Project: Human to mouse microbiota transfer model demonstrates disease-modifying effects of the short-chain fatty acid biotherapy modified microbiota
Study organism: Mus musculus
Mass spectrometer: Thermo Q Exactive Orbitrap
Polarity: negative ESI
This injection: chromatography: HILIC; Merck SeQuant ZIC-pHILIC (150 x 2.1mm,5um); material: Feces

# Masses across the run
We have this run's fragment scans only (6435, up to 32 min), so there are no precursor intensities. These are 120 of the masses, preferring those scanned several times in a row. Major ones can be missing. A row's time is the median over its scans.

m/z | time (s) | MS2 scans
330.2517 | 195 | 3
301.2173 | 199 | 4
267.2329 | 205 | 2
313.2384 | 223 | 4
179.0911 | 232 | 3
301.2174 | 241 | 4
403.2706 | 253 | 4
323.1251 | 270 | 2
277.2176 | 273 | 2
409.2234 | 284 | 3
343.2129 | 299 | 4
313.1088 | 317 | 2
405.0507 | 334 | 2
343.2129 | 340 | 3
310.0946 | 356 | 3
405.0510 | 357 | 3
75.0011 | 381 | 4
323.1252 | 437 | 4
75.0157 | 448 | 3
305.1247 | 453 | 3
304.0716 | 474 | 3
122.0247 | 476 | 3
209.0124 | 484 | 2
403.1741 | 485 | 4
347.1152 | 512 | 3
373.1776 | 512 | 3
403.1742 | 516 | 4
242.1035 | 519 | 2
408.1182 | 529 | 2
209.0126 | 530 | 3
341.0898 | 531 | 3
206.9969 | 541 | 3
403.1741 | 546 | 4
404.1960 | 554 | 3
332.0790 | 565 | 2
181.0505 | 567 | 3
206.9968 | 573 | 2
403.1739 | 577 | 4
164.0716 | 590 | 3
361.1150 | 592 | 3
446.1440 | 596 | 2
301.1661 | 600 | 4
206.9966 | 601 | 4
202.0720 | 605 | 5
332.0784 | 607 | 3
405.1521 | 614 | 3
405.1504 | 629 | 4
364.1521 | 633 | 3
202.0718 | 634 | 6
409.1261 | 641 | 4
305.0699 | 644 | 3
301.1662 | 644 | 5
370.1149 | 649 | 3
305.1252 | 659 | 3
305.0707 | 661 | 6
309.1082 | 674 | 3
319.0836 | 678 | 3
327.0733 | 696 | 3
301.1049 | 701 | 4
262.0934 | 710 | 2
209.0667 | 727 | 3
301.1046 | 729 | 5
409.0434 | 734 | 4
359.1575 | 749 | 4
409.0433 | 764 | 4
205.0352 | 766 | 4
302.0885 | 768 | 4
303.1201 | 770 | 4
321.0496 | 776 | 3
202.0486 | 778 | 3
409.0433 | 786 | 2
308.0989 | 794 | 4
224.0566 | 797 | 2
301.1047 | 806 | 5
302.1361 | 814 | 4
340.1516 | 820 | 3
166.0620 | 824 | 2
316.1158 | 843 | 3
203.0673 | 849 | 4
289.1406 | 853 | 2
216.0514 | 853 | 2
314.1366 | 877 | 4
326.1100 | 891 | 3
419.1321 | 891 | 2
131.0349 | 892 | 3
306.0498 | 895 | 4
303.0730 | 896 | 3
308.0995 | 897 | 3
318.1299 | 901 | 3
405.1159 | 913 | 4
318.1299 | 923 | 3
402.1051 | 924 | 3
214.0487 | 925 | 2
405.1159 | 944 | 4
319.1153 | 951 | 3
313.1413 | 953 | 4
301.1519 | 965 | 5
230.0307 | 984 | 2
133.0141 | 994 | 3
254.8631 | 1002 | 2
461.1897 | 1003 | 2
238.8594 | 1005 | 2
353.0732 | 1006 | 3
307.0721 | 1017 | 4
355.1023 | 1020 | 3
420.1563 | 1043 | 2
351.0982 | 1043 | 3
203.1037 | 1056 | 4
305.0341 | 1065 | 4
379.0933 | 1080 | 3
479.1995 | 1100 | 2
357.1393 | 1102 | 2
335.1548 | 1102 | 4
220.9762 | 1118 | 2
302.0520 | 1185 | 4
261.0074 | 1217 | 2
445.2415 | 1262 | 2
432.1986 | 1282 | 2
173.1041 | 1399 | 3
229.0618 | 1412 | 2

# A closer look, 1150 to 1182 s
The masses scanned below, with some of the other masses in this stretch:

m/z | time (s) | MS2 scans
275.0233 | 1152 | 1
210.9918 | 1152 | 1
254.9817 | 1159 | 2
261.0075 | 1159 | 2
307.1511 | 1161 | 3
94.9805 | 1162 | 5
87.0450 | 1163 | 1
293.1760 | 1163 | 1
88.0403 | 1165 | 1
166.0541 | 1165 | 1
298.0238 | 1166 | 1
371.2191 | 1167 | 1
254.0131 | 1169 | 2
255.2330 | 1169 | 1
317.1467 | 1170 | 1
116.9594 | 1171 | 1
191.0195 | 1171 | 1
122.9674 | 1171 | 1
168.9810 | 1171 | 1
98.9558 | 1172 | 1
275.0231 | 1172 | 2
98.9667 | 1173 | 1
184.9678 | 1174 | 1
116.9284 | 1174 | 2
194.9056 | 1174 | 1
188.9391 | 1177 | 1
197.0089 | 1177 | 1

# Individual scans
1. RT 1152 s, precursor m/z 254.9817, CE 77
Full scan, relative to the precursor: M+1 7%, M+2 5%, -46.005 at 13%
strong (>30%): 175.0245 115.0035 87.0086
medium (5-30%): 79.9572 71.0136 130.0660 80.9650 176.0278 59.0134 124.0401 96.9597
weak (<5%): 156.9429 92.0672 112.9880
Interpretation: Composition C6H7O9S-; not identified further.
Peaks:
- 59.0134 C2H3O2-
- 71.0136 C3H3O2-
- 80.9650 HO3S-
- 87.0086 C3H3O3-
- 96.9597 HO4S-
- 115.0035 C4H3O4-
- 175.0245 C6H7O6-

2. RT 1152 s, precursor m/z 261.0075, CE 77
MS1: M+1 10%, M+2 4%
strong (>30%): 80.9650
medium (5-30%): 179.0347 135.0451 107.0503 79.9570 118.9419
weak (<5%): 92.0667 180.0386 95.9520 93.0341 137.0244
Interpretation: Composition C9H9O7S-; not identified further.
Peaks:
- 80.9650 HO3S-
- 107.0503 C7H7O-
- 135.0451 C8H7O2-
- 179.0347 C9H7O4-

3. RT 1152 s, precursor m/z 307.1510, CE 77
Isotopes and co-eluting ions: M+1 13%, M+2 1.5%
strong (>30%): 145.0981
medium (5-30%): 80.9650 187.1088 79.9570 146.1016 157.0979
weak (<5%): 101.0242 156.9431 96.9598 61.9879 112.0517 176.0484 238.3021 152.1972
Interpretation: Likely fructosyl-lysine, NC(CCCCNCC(=O)C(O)C(O)C(O)CO)C(=O)O (C12H24N2O7, [M-H]-). Likely class: Carboxylic acids and derivatives.
Peaks:
- 145.0981 C6H13N2O2- (piece *NCCCCC(N)C(=O)O)
- 157.0979 C7H13N2O2- (piece *CNCCCCC(N)C(=O)O)
- 187.1088 C8H15N2O3- (piece *C(=O)CNCCCCC(N)C(=O)O)
Ranked candidates for C12H24N2O7 [M-H]-:
- fructosyl-lysine, NC(CCCCNCC(=O)C(O)C(O)C(O)CO)C(=O)O: 80%
- other: 20%

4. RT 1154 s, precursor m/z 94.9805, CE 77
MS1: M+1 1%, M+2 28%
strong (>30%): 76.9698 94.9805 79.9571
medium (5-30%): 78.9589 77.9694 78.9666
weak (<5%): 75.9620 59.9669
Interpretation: Reads as inorganic or metal-containing ion.

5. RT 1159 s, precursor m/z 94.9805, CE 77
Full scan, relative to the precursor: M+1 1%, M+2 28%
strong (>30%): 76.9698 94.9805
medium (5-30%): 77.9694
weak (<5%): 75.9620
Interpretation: Reads as inorganic or metal-containing ion. A better scan would help confirm this.

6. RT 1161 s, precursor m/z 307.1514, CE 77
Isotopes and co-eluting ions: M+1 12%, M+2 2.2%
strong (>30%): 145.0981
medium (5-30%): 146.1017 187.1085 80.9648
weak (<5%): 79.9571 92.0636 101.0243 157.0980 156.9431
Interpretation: Likely fructosyl-lysine, NC(CCCCNCC(=O)C(O)C(O)C(O)CO)C(=O)O (C12H24N2O7, [M-H]-). Likely class: Carboxylic acids and derivatives.
Peaks:
- 145.0981 C6H13N2O2- (piece *NCCCCC(N)C(=O)O)
- 187.1085 C8H15N2O3- (piece *C(=O)CNCCCCC(N)C(=O)O)
Ranked candidates for C12H24N2O7 [M-H]-:
- fructosyl-lysine, NC(CCCCNCC(=O)C(O)C(O)C(O)CO)C(=O)O: 82%
- other: 18%

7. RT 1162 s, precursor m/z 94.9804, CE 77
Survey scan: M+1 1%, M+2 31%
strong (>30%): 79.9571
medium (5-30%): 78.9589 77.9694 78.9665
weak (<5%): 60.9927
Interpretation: Reads as inorganic or metal-containing ion.

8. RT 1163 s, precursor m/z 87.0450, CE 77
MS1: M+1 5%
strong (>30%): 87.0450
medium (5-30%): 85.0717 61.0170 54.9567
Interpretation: Ion formula probably C4H7O2-.

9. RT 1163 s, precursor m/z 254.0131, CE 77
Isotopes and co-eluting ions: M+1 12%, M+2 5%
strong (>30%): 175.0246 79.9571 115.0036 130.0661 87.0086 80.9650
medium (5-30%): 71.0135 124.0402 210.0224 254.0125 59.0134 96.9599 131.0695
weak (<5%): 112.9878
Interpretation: Likely formula C10H9NO5S ([M-H]-, ion C10H8NO5S-). Likely class: Indoles and derivatives.
Peaks:
- 59.0134 C2H3O2-
- 71.0135 C3H3O2-
- 80.9650 HO3S-
- 87.0086 C3H3O3-
- 96.9599 HO4S-
- 115.0036 C4H3O4-
- 124.0402 C6H6NO2-
- 130.0661 C9H8N-
- 210.0224 C9H8NO3S-
- 254.0125 C10H8NO5S- precursor
Ranked candidates for C10H9NO5S [M-H]-:
- 2-(1-sulfoindol-3-yl)acetic acid, O=C(O)Cc1cn(S(=O)(=O)O)c2ccccc12: 8%
- 2-(2-sulfo-3H-indol-3-yl)acetic acid, O=C(O)CC1C(S(=O)(=O)O)=Nc2ccccc21: 5%
- other: 87%

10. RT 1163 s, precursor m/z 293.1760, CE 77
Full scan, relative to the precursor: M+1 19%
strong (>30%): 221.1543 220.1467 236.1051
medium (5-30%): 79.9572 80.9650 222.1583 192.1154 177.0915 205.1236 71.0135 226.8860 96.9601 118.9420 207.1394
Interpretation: Likely formula C17H26O4 ([M-H]-, ion C17H25O4-).
Peaks:
- 71.0135 C3H3O2-
- 177.0915 C11H13O2-
- 205.1236 C13H17O2-
- 207.1394 C13H19O2-
- 220.1467 C14H20O2-•
- 221.1543 C14H21O2-
- 236.1051 C13H16O4-•
Ranked candidates for C17H26O4 [M-H]-:
- CC(C)(C)C1=CC(O)(CCC(=O)O)C=C(C(C)(C)C)C1=O: 32%
- 2-(3,5-ditert-butyl-4-hydroxyphenoxy)propanoic acid, CC(Oc1cc(C(C)(C)C)c(O)c(C(C)(C)C)c1)C(=O)O: 10%
- other: 58%

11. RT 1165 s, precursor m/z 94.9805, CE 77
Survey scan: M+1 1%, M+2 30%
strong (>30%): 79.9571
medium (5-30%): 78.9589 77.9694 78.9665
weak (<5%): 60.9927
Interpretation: Reads as inorganic or metal-containing ion.

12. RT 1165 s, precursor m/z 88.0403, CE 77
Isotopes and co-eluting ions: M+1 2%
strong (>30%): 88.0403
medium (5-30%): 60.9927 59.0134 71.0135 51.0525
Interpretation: Likely formula C3H7NO2 ([M-H]-, ion C3H6NO2-).
Peaks:
- 59.0134 C2H3O2-
- 71.0135 C3H3O2-
- 88.0403 C3H6NO2- precursor
Ranked candidates for C3H7NO2 [M-H]-:
- Alanine, CC(N)C(=O)O: 16%
- other: 84%

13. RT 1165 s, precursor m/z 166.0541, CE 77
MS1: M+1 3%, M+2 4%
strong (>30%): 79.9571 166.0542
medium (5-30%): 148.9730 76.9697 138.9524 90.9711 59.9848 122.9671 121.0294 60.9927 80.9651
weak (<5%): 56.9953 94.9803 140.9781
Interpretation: Likely formula C5H13NO3S ([M-H]-, ion C5H12NO3S-).
Peaks:
- 60.9927 CHO3-
- 76.9697 CHO2S-
- 80.9651 HO3S-
- 94.9803 CH3O3S-
- 166.0542 C5H12NO3S- precursor
Ranked candidates for C5H13NO3S [M-H]-:
- 2-(propylamino)ethanesulfonic acid, CCCNCCS(=O)(=O)O: 8%
- 2-(propan-2-ylamino)ethanesulfonic acid, CC(C)NCCS(=O)(=O)O: 4%
- other: 88%

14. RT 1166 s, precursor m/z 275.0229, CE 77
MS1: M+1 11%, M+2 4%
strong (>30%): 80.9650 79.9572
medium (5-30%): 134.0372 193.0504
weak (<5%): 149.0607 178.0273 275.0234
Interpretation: Ion formula probably C10H11O7S-.
Peaks:
- 80.9650 HO3S-
- 134.0372 C8H6O2-•
- 149.0607 C9H9O2-
- 193.0504 C10H9O4-
- 275.0234 C10H11O7S- precursor

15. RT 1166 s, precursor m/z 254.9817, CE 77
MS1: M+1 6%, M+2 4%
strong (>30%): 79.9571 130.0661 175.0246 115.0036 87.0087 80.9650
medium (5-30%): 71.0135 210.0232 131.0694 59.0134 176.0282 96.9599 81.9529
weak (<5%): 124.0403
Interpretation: Likely formula C6H8O9S ([M-H]-, ion C6H7O9S-).
Peaks:
- 59.0134 C2H3O2-
- 71.0135 C3H3O2-
- 80.9650 HO3S-
- 87.0087 C3H3O3-
- 96.9599 HO4S-
- 115.0036 C4H3O4-
- 175.0246 C6H7O6-
Ranked candidates for C6H8O9S [M-H]-:
- ascorbic acid 2-sulfate, O=C1OC(C(O)CO)C(O)=C1OS(=O)(=O)O: 18%
- Ascorbic acid 3-sulfate, O=C1OC(C(O)CO)C(OS(=O)(=O)O)=C1O: 12%
- other: 70%

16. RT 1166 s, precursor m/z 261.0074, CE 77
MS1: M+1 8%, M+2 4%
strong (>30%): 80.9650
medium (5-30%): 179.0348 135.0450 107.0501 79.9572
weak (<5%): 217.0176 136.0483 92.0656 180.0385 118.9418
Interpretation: Composition C9H9O7S-; not identified further.
Peaks:
- 80.9650 HO3S-
- 107.0501 C7H7O-
- 135.0450 C8H7O2-
- 179.0348 C9H7O4-

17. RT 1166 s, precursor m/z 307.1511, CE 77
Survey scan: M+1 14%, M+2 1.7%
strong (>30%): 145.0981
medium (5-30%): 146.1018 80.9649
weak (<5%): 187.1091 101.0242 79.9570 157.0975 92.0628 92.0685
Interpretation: Likely fructosyl-lysine, NC(CCCCNCC(=O)C(O)C(O)C(O)CO)C(=O)O (C12H24N2O7, [M-H]-). Likely class: Carboxylic acids and derivatives.
Peaks:
- 101.0242 C4H5O3-
- 145.0981 C6H13N2O2- (piece *NCCCCC(N)C(=O)O)
- 187.1091 C8H15N2O3- (piece *C(=O)CNCCCCC(N)C(=O)O)
Ranked candidates for C12H24N2O7 [M-H]-:
- fructosyl-lysine, NC(CCCCNCC(=O)C(O)C(O)C(O)CO)C(=O)O: 82%
- other: 18%

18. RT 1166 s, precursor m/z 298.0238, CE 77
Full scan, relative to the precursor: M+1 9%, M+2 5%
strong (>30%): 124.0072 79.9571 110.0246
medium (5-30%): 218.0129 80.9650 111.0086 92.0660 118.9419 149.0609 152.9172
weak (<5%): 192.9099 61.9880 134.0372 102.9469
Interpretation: Likely formula C8H13NO9S ([M-H]-, ion C8H12NO9S-).
Peaks:
- 80.9650 HO3S-
- 110.0246 C5H4NO2-
- 111.0086 C5H3O3-
- 124.0072 C2H6NO3S-
- 218.0129 C7H8NO5S-
Ranked candidates for C8H13NO9S [M-H]-:
- O=C(O)CC(O)(CC(=O)NCCS(=O)(=O)O)C(=O)O (in silico): 9%
- O=C(O)CC(O)(CC(=O)O)C(=O)NCCS(=O)(=O)O (in silico): 5%
- other: 86%

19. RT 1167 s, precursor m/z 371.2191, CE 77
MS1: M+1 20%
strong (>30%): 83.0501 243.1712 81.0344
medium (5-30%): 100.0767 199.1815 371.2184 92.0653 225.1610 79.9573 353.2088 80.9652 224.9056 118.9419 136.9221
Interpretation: Likely formula C18H32N2O6 ([M-H]-, ion C18H31N2O6-).
Peaks:
- 81.0344 C5H5O-
- 83.0501 C5H7O-
- 100.0767 C5H10NO-
- 199.1815 C11H23N2O-
- 225.1610 C12H21N2O2-
- 243.1712 C12H23N2O3-
- 353.2088 C18H29N2O5-
- 371.2184 C18H31N2O6- precursor
Ranked candidates for C18H32N2O6 [M-H]-:
- O=C(O)CCCCC(=O)NCCCCCCNC(=O)CCCCC(=O)O: 61%
- other: 39%

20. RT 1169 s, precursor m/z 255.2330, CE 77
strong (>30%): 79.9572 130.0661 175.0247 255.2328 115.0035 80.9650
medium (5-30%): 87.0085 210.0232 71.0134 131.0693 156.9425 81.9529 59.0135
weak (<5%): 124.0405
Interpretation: Ion formula probably C16H31O2-. Some main peaks are unassigned, so the spectrum may be mixed. The spectrum may be mixed.

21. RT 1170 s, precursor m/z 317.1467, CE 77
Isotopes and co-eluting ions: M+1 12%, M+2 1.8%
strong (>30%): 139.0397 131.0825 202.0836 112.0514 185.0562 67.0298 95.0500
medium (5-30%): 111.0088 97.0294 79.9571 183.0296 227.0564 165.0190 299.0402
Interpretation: By mass alone: 139.0397 C7H7O3-, 131.0825 C5H11N2O2-, 112.0514 C4H6N3O-, 111.0088 C5H3O3-, 97.0294 C5H5O2-, 95.0500 C6H7O-, 67.0298 C3H3N2-.

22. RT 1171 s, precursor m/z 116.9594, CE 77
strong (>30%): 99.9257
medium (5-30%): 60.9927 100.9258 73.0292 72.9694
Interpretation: Reads as inorganic or metal-containing ion. The spectrum may be mixed.

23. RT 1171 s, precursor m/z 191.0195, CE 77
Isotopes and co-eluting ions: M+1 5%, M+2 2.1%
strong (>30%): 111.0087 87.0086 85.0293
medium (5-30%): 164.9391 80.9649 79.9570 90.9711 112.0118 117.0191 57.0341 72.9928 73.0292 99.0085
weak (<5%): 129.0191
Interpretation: Level 3: C6H8O7 | [M-H]- | Citric acid or isomer | C(C(=O)O)C(O)(CC(=O)O)C(=O)O.
Peaks:
- 57.0341 C3H5O-
- 85.0293 C4H5O2-
- 87.0086 C3H3O3-
- 111.0087 C5H3O3-
- 129.0191 C5H5O4-

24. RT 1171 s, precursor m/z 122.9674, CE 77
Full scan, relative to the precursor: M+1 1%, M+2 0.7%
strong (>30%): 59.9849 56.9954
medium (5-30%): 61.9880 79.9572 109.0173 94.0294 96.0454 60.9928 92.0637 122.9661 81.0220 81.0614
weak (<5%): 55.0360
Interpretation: Unknown.

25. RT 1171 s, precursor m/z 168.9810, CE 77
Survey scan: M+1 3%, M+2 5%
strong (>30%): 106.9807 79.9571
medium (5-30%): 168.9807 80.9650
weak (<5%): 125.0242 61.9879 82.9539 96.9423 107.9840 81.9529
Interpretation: Likely formula C3H6O6S ([M-H]-, ion C3H5O6S-).
Peaks:
- 80.9650 HO3S-
- 106.9807 C2H3O3S-
- 168.9807 C3H5O6S- precursor
Ranked candidates for C3H6O6S [M-H]-:
- 3-sulfolactic acid, O=C(O)C(O)CS(=O)(=O)O: 25%
- 3-hydroxy-2-sulfopropanoic acid, O=C(O)C(CO)S(=O)(=O)O (in silico): 16%
- 3-hydroxy-3-sulfopropanoic acid, O=C(O)CC(O)S(=O)(=O)O: 4%
- other: 55%

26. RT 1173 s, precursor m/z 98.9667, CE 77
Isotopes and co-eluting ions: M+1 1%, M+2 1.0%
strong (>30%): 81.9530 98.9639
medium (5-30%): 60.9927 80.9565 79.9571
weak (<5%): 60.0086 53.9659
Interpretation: Reads as inorganic or metal-containing ion.

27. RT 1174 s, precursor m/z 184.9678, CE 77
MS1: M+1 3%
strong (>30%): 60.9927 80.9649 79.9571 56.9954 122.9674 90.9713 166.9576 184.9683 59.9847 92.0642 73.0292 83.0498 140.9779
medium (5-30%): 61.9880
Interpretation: Candidate ion formulas, none certain: C3H6O5PS- 0.46. Precursor loses H2O to 166.9576, CO2 to 140.9779.

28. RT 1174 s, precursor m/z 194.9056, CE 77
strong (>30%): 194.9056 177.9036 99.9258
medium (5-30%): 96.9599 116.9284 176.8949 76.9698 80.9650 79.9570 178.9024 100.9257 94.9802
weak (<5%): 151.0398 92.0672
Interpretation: Reads as inorganic or metal-containing ion.

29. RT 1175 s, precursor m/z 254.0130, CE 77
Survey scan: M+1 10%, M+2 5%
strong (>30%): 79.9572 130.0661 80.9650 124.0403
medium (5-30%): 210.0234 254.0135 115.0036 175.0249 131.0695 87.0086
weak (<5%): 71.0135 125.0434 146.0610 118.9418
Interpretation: Likely formula C10H9NO5S ([M-H]-, ion C10H8NO5S-). Likely class: Indoles and derivatives.
Peaks:
- 71.0135 C3H3O2-
- 80.9650 HO3S-
- 87.0086 C3H3O3-
- 115.0036 C4H3O4-
- 124.0403 C6H6NO2-
- 130.0661 C9H8N-
- 146.0610 C9H8NO-
- 210.0234 C9H8NO3S-
- 254.0135 C10H8NO5S- precursor
Ranked candidates for C10H9NO5S [M-H]-:
- 2-(1-sulfoindol-3-yl)acetic acid, O=C(O)Cc1cn(S(=O)(=O)O)c2ccccc12: 8%
- 2-(2-sulfo-3H-indol-3-yl)acetic acid, O=C(O)CC1C(S(=O)(=O)O)=Nc2ccccc21: 5%
- other: 87%

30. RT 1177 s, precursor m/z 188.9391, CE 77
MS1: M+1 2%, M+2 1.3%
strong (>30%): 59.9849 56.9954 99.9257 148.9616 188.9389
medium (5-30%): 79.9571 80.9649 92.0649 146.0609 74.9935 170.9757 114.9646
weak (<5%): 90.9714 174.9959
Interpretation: Reads as inorganic or metal-containing ion.

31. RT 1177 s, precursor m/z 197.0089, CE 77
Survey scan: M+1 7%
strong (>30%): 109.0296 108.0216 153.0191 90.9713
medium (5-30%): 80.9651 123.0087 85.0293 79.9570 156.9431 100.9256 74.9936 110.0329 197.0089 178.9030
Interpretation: Candidate ion formulas, none certain: C8H5O6- 0.94. The first would be C8H6O6 as [M-H]-. Under C8H5O6-: fragments: 153.0191 C7H5O4-, 109.0296 C6H5O2-. Precursor loses CO2 to 153.0191, C2H2O3 to 123.0087.

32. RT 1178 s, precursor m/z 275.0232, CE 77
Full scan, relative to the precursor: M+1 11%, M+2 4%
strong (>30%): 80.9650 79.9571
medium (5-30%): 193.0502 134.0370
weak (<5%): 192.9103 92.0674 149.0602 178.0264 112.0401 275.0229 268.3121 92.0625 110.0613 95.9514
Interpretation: Ion formula probably C10H11O7S-.
Peaks:
- 80.9650 HO3S-
- 134.0370 C8H6O2-•
- 149.0602 C9H9O2-
- 193.0502 C10H9O4-
- 275.0229 C10H11O7S- precursor

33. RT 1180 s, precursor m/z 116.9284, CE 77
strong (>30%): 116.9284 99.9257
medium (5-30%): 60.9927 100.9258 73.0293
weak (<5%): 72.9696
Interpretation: Reads as inorganic or metal-containing ion. A better scan would help confirm this.

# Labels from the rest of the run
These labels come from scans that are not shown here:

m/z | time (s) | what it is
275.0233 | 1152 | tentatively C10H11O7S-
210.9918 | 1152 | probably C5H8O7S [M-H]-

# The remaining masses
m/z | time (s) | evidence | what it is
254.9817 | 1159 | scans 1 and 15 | probably C6H8O9S [M-H]-
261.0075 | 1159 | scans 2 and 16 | C9H9O7S-
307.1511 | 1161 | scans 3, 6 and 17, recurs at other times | likely fructosyl-lysine, C12H24N2O7 [M-H]- (perhaps background, or a peak's tail)
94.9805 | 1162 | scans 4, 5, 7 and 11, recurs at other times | probably an inorganic or metal-containing ion (perhaps background, or a peak's tail)
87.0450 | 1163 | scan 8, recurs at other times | tentatively C4H7O2- (perhaps background, or a peak's tail)
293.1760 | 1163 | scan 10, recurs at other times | probably C17H26O4 [M-H]- (perhaps background, or a peak's tail)
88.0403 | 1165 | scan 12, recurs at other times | probably C3H7NO2 [M-H]- (perhaps background, or a peak's tail)
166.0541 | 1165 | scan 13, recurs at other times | probably C5H13NO3S [M-H]- (perhaps background, or a peak's tail)
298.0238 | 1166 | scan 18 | probably C8H13NO9S [M-H]-
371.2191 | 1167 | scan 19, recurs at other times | probably C18H32N2O6 [M-H]- (perhaps background, or a peak's tail)
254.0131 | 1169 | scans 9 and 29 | probably C10H9NO5S [M-H]-
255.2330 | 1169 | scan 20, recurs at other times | tentatively C16H31O2- (the spectrum may be mixed) (perhaps background, or a peak's tail)
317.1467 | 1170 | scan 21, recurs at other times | unknown (perhaps background, or a peak's tail)
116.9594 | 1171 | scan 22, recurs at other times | probably an inorganic or metal-containing ion (perhaps background, or a peak's tail)
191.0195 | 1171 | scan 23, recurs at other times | tentatively Citric acid or an isomer, C6H8O7 [M-H]- (perhaps background, or a peak's tail)
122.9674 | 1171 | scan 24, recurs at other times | unknown (perhaps background, or a peak's tail)
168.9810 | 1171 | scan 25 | probably C3H6O6S [M-H]-
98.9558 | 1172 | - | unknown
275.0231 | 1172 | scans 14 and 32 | tentatively C10H11O7S-
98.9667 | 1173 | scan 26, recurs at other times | probably an inorganic or metal-containing ion (perhaps background, or a peak's tail)
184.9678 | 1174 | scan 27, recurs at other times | unknown (perhaps background, or a peak's tail)
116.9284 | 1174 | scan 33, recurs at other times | probably an inorganic or metal-containing ion (perhaps background, or a peak's tail)
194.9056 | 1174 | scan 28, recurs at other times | probably an inorganic or metal-containing ion (perhaps background, or a peak's tail)
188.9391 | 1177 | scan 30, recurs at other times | probably an inorganic or metal-containing ion (perhaps background, or a peak's tail)
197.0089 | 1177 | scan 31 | unknown